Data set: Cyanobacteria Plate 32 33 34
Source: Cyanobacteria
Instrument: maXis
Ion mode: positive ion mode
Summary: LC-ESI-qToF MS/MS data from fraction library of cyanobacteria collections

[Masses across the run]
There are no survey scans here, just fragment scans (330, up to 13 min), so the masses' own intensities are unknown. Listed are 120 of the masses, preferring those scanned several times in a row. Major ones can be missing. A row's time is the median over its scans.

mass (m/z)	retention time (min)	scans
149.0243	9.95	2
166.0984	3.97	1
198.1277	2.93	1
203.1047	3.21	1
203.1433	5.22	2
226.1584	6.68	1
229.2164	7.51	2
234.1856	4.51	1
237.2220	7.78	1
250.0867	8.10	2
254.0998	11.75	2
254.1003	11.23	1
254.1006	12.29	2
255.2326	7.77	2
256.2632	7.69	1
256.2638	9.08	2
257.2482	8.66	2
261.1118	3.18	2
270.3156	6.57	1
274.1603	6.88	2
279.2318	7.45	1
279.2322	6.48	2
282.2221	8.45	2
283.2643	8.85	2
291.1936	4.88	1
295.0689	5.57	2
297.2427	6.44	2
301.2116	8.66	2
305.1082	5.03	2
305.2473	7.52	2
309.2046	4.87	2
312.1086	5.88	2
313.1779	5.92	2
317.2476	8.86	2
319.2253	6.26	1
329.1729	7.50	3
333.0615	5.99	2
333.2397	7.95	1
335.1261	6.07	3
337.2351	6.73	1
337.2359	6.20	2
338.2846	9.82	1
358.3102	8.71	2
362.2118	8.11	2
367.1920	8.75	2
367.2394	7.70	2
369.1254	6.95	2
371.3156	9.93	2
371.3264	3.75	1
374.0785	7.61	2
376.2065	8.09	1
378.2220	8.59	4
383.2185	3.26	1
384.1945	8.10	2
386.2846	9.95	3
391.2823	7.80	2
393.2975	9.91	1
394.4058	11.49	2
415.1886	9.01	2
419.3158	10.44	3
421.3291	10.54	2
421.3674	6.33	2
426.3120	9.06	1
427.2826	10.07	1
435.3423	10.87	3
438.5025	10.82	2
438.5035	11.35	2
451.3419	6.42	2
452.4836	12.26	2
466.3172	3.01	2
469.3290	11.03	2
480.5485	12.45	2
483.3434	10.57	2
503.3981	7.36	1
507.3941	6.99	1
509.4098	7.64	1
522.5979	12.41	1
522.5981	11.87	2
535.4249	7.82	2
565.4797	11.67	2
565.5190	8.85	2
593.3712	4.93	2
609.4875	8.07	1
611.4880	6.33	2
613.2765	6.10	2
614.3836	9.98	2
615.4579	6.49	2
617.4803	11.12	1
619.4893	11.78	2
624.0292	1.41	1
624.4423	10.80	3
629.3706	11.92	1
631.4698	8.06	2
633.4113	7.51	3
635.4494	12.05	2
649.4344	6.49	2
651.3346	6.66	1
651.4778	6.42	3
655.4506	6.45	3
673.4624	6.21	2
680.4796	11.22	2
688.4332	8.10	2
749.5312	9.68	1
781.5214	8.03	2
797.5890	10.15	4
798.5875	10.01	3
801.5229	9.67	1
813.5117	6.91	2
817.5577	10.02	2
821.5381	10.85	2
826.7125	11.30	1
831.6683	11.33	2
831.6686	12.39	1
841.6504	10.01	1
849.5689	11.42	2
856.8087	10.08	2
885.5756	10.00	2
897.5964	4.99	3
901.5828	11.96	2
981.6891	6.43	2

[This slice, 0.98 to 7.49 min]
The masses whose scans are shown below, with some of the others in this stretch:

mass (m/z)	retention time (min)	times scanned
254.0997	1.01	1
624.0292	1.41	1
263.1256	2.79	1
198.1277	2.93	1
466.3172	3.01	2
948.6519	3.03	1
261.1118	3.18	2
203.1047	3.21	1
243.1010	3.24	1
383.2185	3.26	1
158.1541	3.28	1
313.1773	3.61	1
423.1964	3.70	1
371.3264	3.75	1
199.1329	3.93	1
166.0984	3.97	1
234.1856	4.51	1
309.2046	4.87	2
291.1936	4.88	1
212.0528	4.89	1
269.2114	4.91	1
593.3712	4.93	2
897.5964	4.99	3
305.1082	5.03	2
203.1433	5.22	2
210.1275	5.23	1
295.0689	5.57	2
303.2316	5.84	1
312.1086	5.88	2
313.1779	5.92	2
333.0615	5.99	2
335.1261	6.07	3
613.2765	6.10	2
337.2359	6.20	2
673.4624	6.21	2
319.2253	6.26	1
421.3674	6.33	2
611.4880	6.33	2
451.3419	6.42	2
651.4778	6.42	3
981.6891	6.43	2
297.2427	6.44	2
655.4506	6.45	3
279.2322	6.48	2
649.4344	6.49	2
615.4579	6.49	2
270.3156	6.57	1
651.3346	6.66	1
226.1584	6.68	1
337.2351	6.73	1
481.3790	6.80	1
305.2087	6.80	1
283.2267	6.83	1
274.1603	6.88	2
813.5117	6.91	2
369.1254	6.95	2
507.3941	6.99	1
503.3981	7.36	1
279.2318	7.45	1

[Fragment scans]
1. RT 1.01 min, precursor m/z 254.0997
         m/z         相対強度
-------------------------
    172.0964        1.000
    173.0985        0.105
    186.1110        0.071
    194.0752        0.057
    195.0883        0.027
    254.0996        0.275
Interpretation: Ion C10H17NNaO5+, likely [M+Na]+ of C10H17NO5; structure open. (p = 0.91). Class: Carboxylic acids and derivatives.
Peaks: 172.0964 = C8H14NO3+ (loss of C2H3NaO2) | 254.0996 = C10H17NNaO5+ (precursor)
Possible structures for C10H17NO5 [M+Na]+ (probability): 2-[acetyl(2-acetyloxyethyl)amino]ethyl acetate, CC(=O)OCCN(CCOC(C)=O)C(C)=O: 0.42 | (2-acetamido-3-acetyloxybutyl) acetate, CC(=O)NC(COC(C)=O)C(C)OC(C)=O: 0.04 | CC(=O)OCC(COC(C)=O)N(C)C(C)=O (in silico): 0.03 | something else: 0.51

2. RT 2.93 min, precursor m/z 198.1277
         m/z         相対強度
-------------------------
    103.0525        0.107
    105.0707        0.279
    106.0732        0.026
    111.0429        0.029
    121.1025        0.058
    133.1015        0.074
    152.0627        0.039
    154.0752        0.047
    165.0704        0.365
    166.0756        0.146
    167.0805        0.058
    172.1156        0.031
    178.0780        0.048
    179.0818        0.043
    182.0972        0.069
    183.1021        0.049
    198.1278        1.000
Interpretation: Ion C14H16N+, likely [M+H]+ of C14H15N; structure open.

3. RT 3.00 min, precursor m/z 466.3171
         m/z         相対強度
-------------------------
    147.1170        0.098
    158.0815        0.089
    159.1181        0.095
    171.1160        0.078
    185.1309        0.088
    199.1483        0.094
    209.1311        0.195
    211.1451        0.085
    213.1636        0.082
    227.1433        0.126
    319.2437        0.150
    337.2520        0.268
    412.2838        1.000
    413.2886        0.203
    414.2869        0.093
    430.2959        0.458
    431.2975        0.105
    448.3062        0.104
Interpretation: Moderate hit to glycocholic acid, CC(CCC(=O)NCC(=O)O)C1CCC2C3C(O)CC4CC(O)CCC4(C)C3CC(O)C12C; C26H43NO6 as [M+H]+. The formula is firmer than the structure. Belongs to Steroids and steroid derivatives.
Peaks: 158.0815 = C7H12NO3+ | 171.1160 = C13H15+ | 199.1483 = C15H19+ | 209.1311 = C16H17+ | 213.1636 = C16H21+ | 227.1433 = C16H19O+ | 319.2437 = C24H31+ | 337.2520 = C24H33O+ | 412.2838 = C26H38NO3+ (loss of 3 H2O) | 430.2959 = C26H40NO4+ (loss of 2 H2O) | 448.3062 = C26H42NO5+ (loss of H2O)

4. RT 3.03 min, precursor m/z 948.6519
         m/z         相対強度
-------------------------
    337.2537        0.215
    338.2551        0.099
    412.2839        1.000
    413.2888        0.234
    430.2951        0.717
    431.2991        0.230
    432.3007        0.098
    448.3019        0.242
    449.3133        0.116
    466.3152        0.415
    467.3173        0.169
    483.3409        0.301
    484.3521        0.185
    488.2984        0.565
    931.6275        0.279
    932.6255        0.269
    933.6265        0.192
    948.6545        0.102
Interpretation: Appears at about the same time as scan 3, and together they fit one molecule, C26H43NO6, as [M+H]+ there and [2M+NH4]+ here. So this ion is probably C52H90N3O12+.
Peaks: 337.2537 = C24H33O+ | 412.2839 = C26H38NO3+ | 430.2951 = C26H40NO4+ | 483.3409 = C26H47N2O6+ | 484.3521 = C29H46N3O3+ | 931.6275 = C52H87N2O12+ (loss of NH3) | 932.6255 = C51H86N3O12+ (loss of CH4) | 933.6265 = C51H87N3O12+• | 948.6545 = C52H90N3O12+ (precursor)

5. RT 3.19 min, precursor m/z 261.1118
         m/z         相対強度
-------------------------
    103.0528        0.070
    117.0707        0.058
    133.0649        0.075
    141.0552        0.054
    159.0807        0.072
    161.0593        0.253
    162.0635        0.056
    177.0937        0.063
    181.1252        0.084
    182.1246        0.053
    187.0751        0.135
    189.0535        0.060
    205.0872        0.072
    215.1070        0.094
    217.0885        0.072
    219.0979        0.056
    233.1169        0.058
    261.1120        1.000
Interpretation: Ion formula C15H17O4+; adduct and structure open. (p = 1.00).
Peaks: 117.0707 = C9H9+ | 133.0649 = C9H9O+ | 141.0552 = C7H9O3+ | 159.0807 = C11H11O+ | 161.0593 = C10H9O2+ | 187.0751 = C12H11O2+ (loss of C3H6O2) | 189.0535 = C11H9O3+ (loss of C4H8O) | 205.0872 = C12H13O3+ (loss of C3H4O) | 215.1070 = C14H15O2+ (loss of CH2O2) | 233.1169 = C14H17O3+ (loss of CO) | 261.1120 = C15H17O4+ (precursor)

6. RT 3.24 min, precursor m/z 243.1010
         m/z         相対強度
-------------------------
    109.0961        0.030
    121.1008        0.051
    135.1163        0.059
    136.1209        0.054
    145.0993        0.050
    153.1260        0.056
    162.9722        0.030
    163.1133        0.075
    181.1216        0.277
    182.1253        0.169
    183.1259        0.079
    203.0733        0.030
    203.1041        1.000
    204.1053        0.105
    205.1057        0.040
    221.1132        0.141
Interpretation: Ion formula probably C15H15O3+. This ion alone may not settle the call. Some main peaks are unassigned, so the spectrum may be mixed.

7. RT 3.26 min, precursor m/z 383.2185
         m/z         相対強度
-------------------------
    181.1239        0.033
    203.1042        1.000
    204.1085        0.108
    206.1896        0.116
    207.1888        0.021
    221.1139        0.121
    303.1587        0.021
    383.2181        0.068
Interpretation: Ion formula C22H32NaO4+; adduct and structure open. (p = 0.99).
Peaks: 203.1042 = C11H16NaO2+ | 221.1139 = C11H18NaO3+ | 383.2181 = C22H32NaO4+ (precursor)

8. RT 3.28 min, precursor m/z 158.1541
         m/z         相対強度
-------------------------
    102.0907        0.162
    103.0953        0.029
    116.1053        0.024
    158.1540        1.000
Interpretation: Ion C9H20NO+, likely [M+H]+ of C9H19NO; structure open. (p = 0.99).
Peaks: 102.0907 = C5H12NO+ (loss of C4H8) | 158.1540 = C9H20NO+ (precursor)
Possible structures for C9H19NO [M+H]+ (probability): N-(2-methylpropyl)pentanamide, CCCCC(=O)NCC(C)C: 0.06 | N,N-dibutylformamide, CCCCN(C=O)CCCC: 0.03 | 3-methyl-N-(2-methylpropyl)butanamide, CC(C)CNC(=O)CC(C)C: 0.03 | something else: 0.88

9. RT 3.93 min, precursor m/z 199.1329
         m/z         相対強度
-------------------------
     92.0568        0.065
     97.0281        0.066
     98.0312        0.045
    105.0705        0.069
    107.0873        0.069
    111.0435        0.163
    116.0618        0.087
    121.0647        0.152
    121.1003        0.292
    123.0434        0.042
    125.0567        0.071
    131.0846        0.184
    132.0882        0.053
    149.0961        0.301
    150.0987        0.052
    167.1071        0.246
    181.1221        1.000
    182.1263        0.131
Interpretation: Ion formula C11H19O3+; adduct and structure open. (p = 1.00).
Peaks: 97.0281 = C5H5O2+ | 105.0705 = C8H9+ | 111.0435 = C6H7O2+ (loss of C5H12O) | 121.0647 = C8H9O+ | 121.1003 = C9H13+ (loss of C2H6O3) | 131.0846 = C10H11+ | 149.0961 = C10H13O+ | 167.1071 = C10H15O2+ (loss of CH4O) | 181.1221 = C11H17O2+ (loss of H2O)

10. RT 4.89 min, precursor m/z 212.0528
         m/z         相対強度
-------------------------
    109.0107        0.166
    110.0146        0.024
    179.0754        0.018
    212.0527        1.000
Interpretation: Ion formula C13H10NS+; adduct and structure open. (p = 0.93).
Peaks: 109.0107 = C6H5S+ | 212.0527 = C13H10NS+ (precursor)

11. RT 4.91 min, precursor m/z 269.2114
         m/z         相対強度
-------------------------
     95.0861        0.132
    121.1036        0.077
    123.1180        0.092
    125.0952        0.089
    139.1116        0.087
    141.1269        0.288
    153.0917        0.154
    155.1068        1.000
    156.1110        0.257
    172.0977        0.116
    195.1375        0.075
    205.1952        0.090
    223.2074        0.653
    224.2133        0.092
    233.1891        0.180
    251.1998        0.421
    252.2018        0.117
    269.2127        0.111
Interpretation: Ion formula C16H29O3+; adduct and structure open. (p = 0.95).
Peaks: 95.0861 = C7H11+ | 125.0952 = C8H13O+ | 139.1116 = C9H15O+ | 141.1269 = C9H17O+ | 153.0917 = C9H13O2+ | 155.1068 = C9H15O2+ | 195.1375 = C12H19O2+ (loss of C4H10O) | 205.1952 = C15H25+ (loss of CH2O2 + H2O) | 233.1891 = C16H25O+ (loss of 2 H2O) | 251.1998 = C16H27O2+ (loss of H2O) | 269.2127 = C16H29O3+ (precursor)

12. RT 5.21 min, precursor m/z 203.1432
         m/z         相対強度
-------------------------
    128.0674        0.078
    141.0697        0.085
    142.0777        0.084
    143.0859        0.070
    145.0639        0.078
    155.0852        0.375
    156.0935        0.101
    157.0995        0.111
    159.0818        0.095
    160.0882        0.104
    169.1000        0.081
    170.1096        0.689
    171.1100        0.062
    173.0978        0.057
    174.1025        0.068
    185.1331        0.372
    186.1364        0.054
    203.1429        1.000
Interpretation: Ion formula C14H19O+; adduct and structure open. (p = 1.00).
Peaks: 141.0697 = C11H9+ | 142.0777 = C11H10+• | 143.0859 = C11H11+ (loss of C3H8O) | 145.0639 = C10H9O+ (loss of C4H10) | 155.0852 = C12H11+ | 156.0935 = C12H12+• | 160.0882 = C11H12O+• | 169.1000 = C13H13+ | 170.1096 = C13H14+• | 185.1331 = C14H17+ (loss of H2O) | 203.1429 = C14H19O+ (precursor)

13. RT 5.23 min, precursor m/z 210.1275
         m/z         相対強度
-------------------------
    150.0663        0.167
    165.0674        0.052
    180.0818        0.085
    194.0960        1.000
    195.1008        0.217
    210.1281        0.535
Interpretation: Ion C15H16N+, likely [M+H]+ of C15H15N; structure open. (p = 0.83).
Peaks: 180.0818 = C13H10N+ (loss of C2H6) | 194.0960 = C14H12N+ (loss of CH4) | 210.1281 = C15H16N+ (precursor)
Possible structures for C15H15N [M+H]+ (probability): 9,9-dimethyl-10H-acridine, CC1(C)c2ccccc2Nc2ccccc21: 0.23 | 1,1,2-Trimethyl-1H-benzo[e]indole, CC1=Nc2ccc3ccccc3c2C1(C)C: 0.05 | something else: 0.72

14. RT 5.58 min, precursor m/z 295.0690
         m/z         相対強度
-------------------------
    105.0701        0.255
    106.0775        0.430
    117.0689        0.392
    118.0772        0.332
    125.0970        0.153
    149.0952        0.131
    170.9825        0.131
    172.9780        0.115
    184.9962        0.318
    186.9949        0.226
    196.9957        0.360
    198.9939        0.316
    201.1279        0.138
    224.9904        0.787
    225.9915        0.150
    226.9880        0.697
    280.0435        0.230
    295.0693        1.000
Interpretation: By mass alone: 105.0701 C8H9+. No formula scored well. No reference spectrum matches.

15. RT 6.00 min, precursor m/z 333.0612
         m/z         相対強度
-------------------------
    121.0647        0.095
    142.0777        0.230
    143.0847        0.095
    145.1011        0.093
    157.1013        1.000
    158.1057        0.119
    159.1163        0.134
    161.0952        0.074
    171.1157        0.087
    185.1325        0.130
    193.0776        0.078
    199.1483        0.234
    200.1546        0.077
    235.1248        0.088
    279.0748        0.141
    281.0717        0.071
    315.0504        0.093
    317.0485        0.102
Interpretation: Ion C15H23BrClO+, likely [M+H]+ of C15H22BrClO; structure open.

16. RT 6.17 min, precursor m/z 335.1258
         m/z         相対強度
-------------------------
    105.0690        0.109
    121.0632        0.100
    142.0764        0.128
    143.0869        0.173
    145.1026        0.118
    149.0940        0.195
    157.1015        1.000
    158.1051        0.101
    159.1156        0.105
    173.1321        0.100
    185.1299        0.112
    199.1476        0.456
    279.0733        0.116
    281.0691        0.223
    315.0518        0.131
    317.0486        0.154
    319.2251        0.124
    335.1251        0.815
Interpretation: [M+Na]+ of C19H20O4; a weak lead is Benzyl butyl phthalate, CCCCOC(=O)c1ccccc1C(=O)OCc1ccccc1 or something close to it. This ion alone may not settle the call. (p = 0.69).
Peaks: 105.0690 = C8H9+ | 121.0632 = C6H10NaO+ | 149.0940 = C8H14NaO+ | 157.1015 = C12H13+ | 173.1321 = C13H17+ | 199.1476 = C15H19+ | 335.1251 = C19H20NaO4+ (precursor)

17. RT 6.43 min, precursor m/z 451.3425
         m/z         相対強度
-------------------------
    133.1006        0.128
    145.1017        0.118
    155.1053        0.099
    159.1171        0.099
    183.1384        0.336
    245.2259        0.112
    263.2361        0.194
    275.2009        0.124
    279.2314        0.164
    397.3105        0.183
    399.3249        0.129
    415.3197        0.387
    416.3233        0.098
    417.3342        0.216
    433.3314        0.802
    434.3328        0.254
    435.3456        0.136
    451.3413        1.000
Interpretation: Ion formula C27H47O5+; adduct and structure open. (p = 0.98).
Peaks: 133.1006 = C10H13+ | 145.1017 = C11H13+ | 159.1171 = C12H15+ | 183.1384 = C11H19O2+ | 245.2259 = C18H29+ | 263.2361 = C18H31O+ | 275.2009 = C18H27O2+ | 279.2314 = C18H31O2+ | 397.3105 = C27H41O2+ (loss of 3 H2O) | 415.3197 = C27H43O3+ (loss of 2 H2O) | 433.3314 = C27H45O4+ (loss of H2O) | 451.3413 = C27H47O5+ (precursor)

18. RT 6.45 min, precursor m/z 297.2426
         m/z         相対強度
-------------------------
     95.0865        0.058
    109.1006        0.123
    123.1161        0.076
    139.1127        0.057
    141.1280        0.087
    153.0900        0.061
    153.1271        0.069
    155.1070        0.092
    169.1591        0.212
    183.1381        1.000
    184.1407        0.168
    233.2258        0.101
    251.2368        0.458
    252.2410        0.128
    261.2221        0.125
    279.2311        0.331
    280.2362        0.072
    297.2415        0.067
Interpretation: Ion formula C18H33O3+; adduct and structure open. (p = 1.00).
Peaks: 95.0865 = C7H11+ | 109.1006 = C8H13+ | 123.1161 = C9H15+ | 139.1127 = C9H15O+ | 141.1280 = C9H17O+ | 153.0900 = C9H13O2+ | 153.1271 = C10H17O+ | 155.1070 = C9H15O2+ | 169.1591 = C11H21O+ | 183.1381 = C11H19O2+ | 233.2258 = C17H29+ (loss of CH2O2 + H2O) | 251.2368 = C17H31O+ (loss of CH2O2) | 261.2221 = C18H29O+ (loss of 2 H2O) | 279.2311 = C18H31O2+ (loss of H2O) | 297.2415 = C18H33O3+ (precursor)

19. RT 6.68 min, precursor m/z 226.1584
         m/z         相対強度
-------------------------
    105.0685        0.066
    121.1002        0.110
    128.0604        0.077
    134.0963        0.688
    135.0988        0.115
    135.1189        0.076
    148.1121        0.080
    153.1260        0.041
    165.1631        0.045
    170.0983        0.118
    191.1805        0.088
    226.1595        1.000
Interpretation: Ion formula C16H20N+; adduct and structure open. (p = 0.92).
Peaks: 121.1002 = C9H13+ | 134.0963 = C9H12N+ (loss of C7H8) | 148.1121 = C10H14N+ (loss of C6H6) | 226.1595 = C16H20N+ (precursor)

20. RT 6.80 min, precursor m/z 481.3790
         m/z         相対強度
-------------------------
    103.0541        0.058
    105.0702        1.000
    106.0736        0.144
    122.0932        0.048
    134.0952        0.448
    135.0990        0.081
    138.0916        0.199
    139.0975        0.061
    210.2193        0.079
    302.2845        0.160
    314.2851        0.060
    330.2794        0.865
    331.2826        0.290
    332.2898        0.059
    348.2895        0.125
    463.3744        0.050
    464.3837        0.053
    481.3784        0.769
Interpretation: By mass alone: 138.0916 C8H12NO+, 105.0702 C8H9+, 103.0541 C8H7+. No formula scored well. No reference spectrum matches.

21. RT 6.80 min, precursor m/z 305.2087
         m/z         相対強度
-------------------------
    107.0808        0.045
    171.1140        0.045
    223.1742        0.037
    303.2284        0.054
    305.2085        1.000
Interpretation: Ion formula C17H30NaO3+; adduct and structure open. This ion alone may not settle the call.

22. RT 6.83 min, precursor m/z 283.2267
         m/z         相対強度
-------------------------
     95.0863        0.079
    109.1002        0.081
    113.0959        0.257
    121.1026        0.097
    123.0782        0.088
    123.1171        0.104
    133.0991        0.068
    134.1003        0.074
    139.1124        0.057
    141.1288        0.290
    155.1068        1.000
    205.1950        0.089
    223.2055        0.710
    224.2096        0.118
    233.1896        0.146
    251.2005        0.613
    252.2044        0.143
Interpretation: Tentatively the lipid FA 16:2;O methyl ester (C17H30O3, [M+H]+). (p = 0.63).
Peaks: 95.0863 = C7H11+ | 109.1002 = C8H13+ | 113.0959 = C7H13O+ | 123.1171 = C9H15+ | 139.1124 = C9H15O+ | 155.1068 = C9H15O2+ | 205.1950 = C15H25+ (loss of C2H6O3) | 223.2055 = C15H27O+ (loss of C2H4O2) | 233.1896 = C16H25O+ | 251.2005 = C16H27O2+ (loss of CH4O)

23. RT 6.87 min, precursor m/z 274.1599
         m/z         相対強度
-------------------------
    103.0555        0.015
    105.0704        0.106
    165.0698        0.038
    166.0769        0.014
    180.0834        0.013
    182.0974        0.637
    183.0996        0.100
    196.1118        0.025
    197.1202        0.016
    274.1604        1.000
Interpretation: Ion C20H20N+, likely [M+H]+ of C20H19N; structure open. (p = 0.99). Class: Benzene and substituted derivatives.
Peaks: 105.0704 = C8H9+ | 165.0698 = C13H9+ | 182.0974 = C13H12N+ (loss of C7H8) | 274.1604 = C20H20N+ (precursor)

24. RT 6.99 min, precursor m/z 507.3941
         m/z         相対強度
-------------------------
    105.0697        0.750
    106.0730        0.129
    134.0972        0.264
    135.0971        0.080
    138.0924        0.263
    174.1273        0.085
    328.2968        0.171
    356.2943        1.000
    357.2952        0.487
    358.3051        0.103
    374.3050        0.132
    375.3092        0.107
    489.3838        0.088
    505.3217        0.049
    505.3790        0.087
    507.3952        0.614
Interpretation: By mass alone: 174.1273 C12H16N+, 134.0972 C9H12N+, 105.0697 C8H9+. No formula scored well. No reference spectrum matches.

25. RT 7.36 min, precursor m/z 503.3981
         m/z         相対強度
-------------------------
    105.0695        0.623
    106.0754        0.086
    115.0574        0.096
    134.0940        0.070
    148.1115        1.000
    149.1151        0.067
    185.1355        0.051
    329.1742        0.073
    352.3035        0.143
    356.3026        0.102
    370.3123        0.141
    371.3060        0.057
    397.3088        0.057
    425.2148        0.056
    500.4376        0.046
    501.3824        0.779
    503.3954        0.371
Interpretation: By mass alone: 148.1115 C10H14N+, 105.0695 C8H9+. No formula scored well. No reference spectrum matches.

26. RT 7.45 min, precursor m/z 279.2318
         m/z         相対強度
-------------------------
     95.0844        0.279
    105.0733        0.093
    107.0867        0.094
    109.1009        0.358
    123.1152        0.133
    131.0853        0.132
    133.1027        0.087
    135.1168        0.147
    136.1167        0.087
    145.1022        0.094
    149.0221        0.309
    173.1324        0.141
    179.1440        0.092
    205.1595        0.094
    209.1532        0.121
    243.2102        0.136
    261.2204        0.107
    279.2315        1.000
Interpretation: Ion formula C18H31O2+; adduct and structure open. (p = 1.00).
Peaks: 95.0844 = C7H11+ | 109.1009 = C8H13+ | 131.0853 = C10H11+ | 135.1168 = C10H15+ | 145.1022 = C11H13+ | 179.1440 = C12H19O+ | 205.1595 = C14H21O+ (loss of C4H10O) | 209.1532 = C13H21O2+ (loss of C5H10) | 243.2102 = C18H27+ (loss of 2 H2O) | 261.2204 = C18H29O+ (loss of H2O) | 279.2315 = C18H31O2+ (precursor)

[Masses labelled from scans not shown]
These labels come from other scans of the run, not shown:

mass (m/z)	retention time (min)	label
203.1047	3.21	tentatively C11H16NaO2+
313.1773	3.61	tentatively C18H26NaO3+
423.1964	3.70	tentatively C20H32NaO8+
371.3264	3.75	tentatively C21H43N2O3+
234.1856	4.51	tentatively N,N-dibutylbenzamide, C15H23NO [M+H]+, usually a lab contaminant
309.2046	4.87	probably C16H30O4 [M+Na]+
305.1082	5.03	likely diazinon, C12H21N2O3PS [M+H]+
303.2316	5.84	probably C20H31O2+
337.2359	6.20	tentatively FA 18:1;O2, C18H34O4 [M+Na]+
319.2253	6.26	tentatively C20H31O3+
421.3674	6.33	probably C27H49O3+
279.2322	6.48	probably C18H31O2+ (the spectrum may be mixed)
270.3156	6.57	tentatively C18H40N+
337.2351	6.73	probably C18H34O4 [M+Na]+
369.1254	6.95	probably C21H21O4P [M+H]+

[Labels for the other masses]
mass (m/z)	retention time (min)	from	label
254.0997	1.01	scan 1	probably C10H17NO5 [M+Na]+
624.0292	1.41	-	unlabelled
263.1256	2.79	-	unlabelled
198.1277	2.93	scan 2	probably C14H15N [M+H]+
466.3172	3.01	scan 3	tentatively glycocholic acid or an isomer, C26H43NO6 [M+H]+
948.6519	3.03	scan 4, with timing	probably [2M+NH4]+ of the molecule that gives 466.3172 (tentatively glycocholic acid or an isomer)
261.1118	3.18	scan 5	C15H17O4+
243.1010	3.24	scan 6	tentatively C15H15O3+ (the spectrum may be mixed)
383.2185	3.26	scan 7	C22H32NaO4+
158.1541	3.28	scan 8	probably C9H19NO [M+H]+
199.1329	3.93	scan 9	C11H19O3+
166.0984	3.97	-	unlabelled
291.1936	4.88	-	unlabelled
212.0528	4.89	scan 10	C13H10NS+
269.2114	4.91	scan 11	C16H29O3+
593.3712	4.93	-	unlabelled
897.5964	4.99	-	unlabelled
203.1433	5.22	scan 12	C14H19O+
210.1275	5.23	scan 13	probably C15H15N [M+H]+
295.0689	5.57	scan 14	unlabelled
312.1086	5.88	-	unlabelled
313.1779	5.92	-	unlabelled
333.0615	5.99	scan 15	probably C15H22BrClO [M+H]+
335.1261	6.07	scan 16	tentatively Benzyl butyl phthalate or an isomer, C19H20O4 [M+Na]+, usually a lab contaminant
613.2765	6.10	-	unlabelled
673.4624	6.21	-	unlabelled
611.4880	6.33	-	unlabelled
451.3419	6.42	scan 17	C27H47O5+
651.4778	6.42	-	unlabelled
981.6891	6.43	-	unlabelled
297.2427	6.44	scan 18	C18H33O3+
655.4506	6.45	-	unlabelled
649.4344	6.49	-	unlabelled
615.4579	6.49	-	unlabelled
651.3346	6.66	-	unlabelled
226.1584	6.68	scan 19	C16H20N+
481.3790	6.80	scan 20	unlabelled
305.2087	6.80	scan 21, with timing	probably [M+Na]+ of the molecule that gives 283.2267 (tentatively FA 16:2;O methyl ester)
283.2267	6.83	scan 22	tentatively FA 16:2;O methyl ester, C17H30O3 [M+H]+
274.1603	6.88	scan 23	probably C20H19N [M+H]+
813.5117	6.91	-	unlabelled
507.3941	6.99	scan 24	unlabelled
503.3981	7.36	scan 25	unlabelled
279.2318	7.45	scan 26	C18H31O2+

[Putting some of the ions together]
- At 3.01 min, 2 masses probably come from one molecule, tentatively glycocholic acid or an isomer (C26H43NO6): 466.3172 [M+H]+ and 948.6519 [2M+NH4]+.
- At 6.83 min, 2 masses probably come from one molecule, tentatively FA 16:2;O methyl ester (C17H30O3): 283.2267 [M+H]+ and 305.2087 [M+Na]+.